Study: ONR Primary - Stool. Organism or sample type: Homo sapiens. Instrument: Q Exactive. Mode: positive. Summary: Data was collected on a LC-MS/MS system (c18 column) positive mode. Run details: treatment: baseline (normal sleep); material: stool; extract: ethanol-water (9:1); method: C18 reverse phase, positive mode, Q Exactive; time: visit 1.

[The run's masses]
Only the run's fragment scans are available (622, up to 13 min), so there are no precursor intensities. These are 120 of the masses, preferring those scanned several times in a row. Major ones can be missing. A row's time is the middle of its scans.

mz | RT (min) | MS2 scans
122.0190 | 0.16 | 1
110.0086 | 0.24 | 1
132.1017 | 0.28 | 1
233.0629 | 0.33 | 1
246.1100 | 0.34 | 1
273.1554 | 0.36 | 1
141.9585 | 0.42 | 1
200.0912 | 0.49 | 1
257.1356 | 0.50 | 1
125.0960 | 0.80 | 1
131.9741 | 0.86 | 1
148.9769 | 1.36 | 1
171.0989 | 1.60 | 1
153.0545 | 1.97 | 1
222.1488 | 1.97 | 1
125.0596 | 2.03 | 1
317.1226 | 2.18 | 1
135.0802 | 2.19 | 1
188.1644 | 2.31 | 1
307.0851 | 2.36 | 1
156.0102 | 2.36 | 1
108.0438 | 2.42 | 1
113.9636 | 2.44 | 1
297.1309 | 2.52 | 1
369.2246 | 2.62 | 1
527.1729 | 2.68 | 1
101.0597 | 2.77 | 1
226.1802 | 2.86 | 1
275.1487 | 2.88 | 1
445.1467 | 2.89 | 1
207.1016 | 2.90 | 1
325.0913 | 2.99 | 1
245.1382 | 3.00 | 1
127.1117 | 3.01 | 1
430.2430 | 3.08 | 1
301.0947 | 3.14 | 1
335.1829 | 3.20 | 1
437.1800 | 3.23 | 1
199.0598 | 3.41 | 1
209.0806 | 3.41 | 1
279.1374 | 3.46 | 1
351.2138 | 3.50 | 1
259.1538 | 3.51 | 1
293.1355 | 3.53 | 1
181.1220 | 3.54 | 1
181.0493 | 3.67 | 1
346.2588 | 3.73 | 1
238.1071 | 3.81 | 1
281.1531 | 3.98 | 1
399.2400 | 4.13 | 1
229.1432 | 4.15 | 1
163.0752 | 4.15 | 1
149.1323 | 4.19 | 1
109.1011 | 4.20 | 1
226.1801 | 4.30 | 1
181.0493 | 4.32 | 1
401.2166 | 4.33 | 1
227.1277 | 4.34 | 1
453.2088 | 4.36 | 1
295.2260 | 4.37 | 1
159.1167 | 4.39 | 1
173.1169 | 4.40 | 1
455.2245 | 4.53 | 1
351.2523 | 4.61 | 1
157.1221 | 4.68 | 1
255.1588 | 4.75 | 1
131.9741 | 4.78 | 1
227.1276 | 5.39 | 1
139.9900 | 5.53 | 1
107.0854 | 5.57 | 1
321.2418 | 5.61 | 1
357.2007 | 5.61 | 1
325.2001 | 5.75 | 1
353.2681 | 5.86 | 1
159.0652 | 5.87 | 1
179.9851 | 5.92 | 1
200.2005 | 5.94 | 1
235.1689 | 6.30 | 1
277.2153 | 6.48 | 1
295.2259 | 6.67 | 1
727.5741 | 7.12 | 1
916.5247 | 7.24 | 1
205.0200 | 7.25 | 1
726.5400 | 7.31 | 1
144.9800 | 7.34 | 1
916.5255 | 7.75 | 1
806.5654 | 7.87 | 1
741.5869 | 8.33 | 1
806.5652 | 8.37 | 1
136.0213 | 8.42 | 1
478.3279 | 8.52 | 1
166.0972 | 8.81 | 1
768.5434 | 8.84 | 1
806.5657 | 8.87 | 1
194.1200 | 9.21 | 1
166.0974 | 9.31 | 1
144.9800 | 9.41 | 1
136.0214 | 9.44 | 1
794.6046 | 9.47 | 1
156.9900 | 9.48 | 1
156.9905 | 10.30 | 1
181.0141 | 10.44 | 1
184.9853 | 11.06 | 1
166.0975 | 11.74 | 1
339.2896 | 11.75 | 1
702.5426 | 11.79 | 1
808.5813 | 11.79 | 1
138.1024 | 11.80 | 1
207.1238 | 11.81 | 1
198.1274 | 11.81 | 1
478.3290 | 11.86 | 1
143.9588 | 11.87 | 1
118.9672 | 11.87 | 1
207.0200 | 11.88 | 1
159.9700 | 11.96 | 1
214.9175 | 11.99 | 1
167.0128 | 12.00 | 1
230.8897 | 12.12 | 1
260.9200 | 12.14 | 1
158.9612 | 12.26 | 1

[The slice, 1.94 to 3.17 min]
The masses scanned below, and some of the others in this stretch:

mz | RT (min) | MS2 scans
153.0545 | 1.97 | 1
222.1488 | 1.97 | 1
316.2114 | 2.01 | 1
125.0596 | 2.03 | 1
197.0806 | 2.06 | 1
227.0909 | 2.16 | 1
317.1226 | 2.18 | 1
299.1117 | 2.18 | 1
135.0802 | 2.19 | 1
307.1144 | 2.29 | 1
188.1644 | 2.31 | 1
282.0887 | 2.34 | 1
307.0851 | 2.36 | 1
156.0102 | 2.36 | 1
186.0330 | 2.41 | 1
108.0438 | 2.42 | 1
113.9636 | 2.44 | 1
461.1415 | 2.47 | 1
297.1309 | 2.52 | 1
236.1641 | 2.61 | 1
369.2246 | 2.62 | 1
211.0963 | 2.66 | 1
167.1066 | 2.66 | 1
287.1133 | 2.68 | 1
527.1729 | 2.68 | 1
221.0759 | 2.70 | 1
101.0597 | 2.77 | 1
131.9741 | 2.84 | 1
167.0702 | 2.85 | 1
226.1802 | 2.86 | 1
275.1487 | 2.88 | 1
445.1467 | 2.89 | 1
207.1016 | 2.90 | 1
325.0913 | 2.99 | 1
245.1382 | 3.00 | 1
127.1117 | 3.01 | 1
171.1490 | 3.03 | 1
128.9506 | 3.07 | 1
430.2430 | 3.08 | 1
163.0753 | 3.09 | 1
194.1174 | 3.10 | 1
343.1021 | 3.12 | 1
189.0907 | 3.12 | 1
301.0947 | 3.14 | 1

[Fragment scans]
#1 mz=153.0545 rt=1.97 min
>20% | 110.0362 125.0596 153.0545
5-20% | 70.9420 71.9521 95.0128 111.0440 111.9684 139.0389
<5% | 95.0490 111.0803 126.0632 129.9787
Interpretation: Fragments: 139.0389 C7H7O3+, 125.0596 C7H9O2+, 111.0440 C6H7O2+, 95.0128 C5H3O2+. Ion formula C8H9O3+; adduct and structure open.

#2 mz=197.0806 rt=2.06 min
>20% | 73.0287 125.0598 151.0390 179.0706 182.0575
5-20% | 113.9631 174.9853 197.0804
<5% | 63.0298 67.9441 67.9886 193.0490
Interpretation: Fragments: 179.0706 C10H11O3+, 151.0390 C8H7O3+, 125.0598 C7H9O2+, 73.0287 C3H5O2+. Ion formula C10H13O4+; adduct and structure open.

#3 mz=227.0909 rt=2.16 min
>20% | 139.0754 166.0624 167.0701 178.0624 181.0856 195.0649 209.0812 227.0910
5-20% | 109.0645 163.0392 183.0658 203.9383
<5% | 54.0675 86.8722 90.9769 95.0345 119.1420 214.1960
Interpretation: Ion formula C11H15O5+; adduct and structure open. A better scan would help confirm this.

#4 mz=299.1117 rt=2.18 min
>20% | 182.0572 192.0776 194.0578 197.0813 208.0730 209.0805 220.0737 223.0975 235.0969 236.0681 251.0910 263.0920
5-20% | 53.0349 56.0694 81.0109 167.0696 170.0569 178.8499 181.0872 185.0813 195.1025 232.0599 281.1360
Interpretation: Ion formula C14H19O7+; adduct and structure open.

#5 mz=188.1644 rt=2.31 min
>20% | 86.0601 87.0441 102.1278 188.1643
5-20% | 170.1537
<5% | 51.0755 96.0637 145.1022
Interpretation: Fragment formulas: 87.0441 C4H7O2+, 86.0601 C4H8NO+. Ion C10H22NO2+, likely [M+H]+ of C10H21NO2; structure open. Likely class: Carboxylic acids and derivatives.
Possible structures for C10H21NO2 [M+H]+ (probability): 0.48 4-(hexylamino)butanoic acid, CCCCCCNCCCC(=O)O; 0.52 not listed

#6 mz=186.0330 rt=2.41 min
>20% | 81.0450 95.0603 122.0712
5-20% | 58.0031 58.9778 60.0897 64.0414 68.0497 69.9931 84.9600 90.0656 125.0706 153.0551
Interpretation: Assigned ions: 122.0712 C6H8N3+, 95.0603 C5H7N2+, 81.0450 C4H5N2+. Ion formula C6H8N3O2S+; adduct and structure open.

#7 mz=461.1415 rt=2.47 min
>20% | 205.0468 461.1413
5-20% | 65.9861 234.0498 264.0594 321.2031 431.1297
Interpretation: Fragments: 431.1297 C20H24NaO9+, 205.0468 C9H10NaO4+. Ion C21H26NaO10+, likely [M+Na]+ of C21H26O10; structure open.

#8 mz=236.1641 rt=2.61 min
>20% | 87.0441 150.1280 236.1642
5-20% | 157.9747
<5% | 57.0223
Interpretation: Ion C14H22NO2+, likely [M+H]+ of C14H21NO2; structure open.
Possible structures for C14H21NO2 [M+H]+ (probability): 0.12 4-(N-butylanilino)butanoic acid, CCCCN(CCCC(=O)O)c1ccccc1; 0.88 not listed

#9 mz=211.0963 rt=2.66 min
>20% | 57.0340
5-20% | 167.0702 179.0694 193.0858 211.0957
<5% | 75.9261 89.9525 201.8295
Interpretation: Assigned product ions: 193.0858 C11H13O3+, 179.0694 C10H11O3+, 167.0702 C9H11O3+, 57.0340 C3H5O+. Ion C11H15O4+, likely [M+H]+ of C11H14O4; structure open.
Possible structures for C11H14O4 [M+H]+ (probability): 0.14 Propiosyringone, CCC(=O)c1cc(OC)c(O)c(OC)c1; 0.86 not listed

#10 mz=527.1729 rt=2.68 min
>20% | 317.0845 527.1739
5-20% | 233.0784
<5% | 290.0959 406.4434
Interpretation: Ion formula C22H32NaO13+; adduct and structure open.
Possible structures for C22H32O13 [M+Na]+ (probability): 0.24 COc1cc(C=CCO)cc(OC)c1OC1OC(CO)C(O)C(O)C1OC1OCC(O)(CO)C1O; 0.10 Tinosinen, COc1cc(C=CCO)cc(OC)c1OC1OC(CO)C(O)C(OC2OCC(O)(CO)C2O)C1O; 0.04 COc1cc(C=CCO)cc(OC)c1OC1OCC(O)(COC2OC(CO)C(O)C(O)C2O)C1O; 0.03 COc1cc(C=CCO)cc(OC)c1OC1OC(COC2OCC(O)(CO)C2O)C(O)C(O)C1O; 0.59 not listed

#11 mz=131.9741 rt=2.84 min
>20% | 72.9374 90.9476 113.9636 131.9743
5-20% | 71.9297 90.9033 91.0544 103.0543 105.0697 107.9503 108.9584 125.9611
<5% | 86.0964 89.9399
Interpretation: Reads as inorganic or metal-containing ion.

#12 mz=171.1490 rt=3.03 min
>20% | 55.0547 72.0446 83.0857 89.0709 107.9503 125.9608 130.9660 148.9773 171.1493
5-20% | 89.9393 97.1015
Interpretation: Fragments: 89.0709 C3H9N2O+, 83.0857 C6H11+, 72.0446 C3H6NO+, 55.0547 C4H7+. Best ion formula, uncertain: C9H19N2O+.

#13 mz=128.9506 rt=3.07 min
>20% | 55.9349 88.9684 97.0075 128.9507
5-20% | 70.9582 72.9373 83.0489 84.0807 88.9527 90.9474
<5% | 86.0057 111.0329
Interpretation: Reads as inorganic or metal-containing ion.

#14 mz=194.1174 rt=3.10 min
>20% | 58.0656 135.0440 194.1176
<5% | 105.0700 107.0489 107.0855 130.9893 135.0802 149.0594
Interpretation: Fragment formulas: 135.0440 C8H7O2+, 58.0656 C3H8N+. Ion C11H16NO2+, likely [M]+ of C11H16NO2; structure open.
Possible structures for C11H16NO2 [M]+ (probability): 0.53 (4-carboxyphenyl)methyl-trimethylazanium, C[N+](C)(C)Cc1ccc(C(=O)O)cc1; 0.06 (3-carboxyphenyl)methyl-trimethylazanium, C[N+](C)(C)Cc1cccc(C(=O)O)c1; 0.41 not listed

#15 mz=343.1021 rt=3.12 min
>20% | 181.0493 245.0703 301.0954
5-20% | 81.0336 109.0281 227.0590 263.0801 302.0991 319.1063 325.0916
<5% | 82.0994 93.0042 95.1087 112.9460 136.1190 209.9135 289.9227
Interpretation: Tentatively COc1cc(C(=O)OCC2OC(O)C(O)C(O)C2O)cc(OC)c1O or a related isomer (C15H20O10, [M+H-H2O]+). A better scan would help confirm this.
Possible structures for C15H20O10 [M+H-H2O]+ (probability): 0.34 COc1cc(C(=O)OCC2OC(O)C(O)C(O)C2O)cc(OC)c1O; 0.05 Benzoic acid + 1O, 2MeO, O-Hex, COc1cc(C(=O)OC2OC(CO)C(O)C(O)C2O)cc(OC)c1O; 0.61 not listed

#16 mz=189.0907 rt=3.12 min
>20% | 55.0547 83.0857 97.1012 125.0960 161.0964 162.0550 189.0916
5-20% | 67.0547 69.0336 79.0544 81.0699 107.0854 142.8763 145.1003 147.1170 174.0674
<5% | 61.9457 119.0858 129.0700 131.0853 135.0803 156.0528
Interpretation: Ion formula C12H13O2+; adduct and structure open.

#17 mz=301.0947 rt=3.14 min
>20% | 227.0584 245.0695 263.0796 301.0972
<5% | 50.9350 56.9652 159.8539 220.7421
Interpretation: Reads as metal adduct ion.

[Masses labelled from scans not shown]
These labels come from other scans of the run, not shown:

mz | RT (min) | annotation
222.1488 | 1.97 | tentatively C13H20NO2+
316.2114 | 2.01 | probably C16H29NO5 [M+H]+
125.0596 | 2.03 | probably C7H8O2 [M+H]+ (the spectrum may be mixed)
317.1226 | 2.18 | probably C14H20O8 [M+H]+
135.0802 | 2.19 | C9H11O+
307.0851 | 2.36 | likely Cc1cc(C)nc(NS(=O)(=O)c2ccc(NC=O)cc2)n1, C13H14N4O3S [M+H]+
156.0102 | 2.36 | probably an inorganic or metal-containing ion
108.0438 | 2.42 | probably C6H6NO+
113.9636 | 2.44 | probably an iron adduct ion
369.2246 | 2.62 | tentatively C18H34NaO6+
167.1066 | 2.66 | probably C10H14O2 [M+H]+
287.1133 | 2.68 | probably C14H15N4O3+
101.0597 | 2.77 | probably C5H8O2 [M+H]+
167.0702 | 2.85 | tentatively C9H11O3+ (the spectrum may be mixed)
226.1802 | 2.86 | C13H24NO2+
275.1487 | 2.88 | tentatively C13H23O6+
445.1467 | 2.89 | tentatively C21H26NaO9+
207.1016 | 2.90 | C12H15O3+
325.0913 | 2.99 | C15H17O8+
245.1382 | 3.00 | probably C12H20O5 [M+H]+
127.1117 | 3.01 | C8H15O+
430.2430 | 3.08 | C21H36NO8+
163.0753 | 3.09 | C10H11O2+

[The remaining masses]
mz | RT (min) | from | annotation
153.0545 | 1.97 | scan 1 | C8H9O3+
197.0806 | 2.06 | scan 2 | C10H13O4+
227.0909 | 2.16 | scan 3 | probably C11H15O5+
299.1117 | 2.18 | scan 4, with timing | probably [M+H-H2O]+ of the molecule that gives 317.1226 (C14H20O8)
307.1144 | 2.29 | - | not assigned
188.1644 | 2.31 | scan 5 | probably C10H21NO2 [M+H]+
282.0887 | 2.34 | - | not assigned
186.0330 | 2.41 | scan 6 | C6H8N3O2S+
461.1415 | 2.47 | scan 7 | probably C21H26O10 [M+Na]+
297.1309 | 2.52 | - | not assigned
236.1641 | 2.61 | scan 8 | probably C14H21NO2 [M+H]+
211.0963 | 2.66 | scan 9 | probably C11H14O4 [M+H]+
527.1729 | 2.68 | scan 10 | C22H32NaO13+
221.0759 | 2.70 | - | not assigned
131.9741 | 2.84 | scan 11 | probably an inorganic or metal-containing ion
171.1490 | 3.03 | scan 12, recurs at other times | tentatively C9H19N2O+ (perhaps background, or a peak's tail)
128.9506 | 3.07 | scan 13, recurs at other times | probably an inorganic or metal-containing ion (perhaps background, or a peak's tail)
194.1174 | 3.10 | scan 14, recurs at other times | probably C11H16NO2 [M]+ (perhaps background, or a peak's tail)
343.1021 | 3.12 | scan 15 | tentatively COc1cc(C(=O)OCC2OC(O)C(O)C(O)C2O)cc(OC)c1O or an isomer, C15H20O10 [M+H-H2O]+
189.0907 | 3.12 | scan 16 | probably C12H13O2+
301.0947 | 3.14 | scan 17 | probably a metal adduct ion

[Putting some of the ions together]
- At 2.18 min, 2 masses probably come from one molecule, C14H20O8: 317.1226 [M+H]+ and 299.1117 [M+H-H2O]+.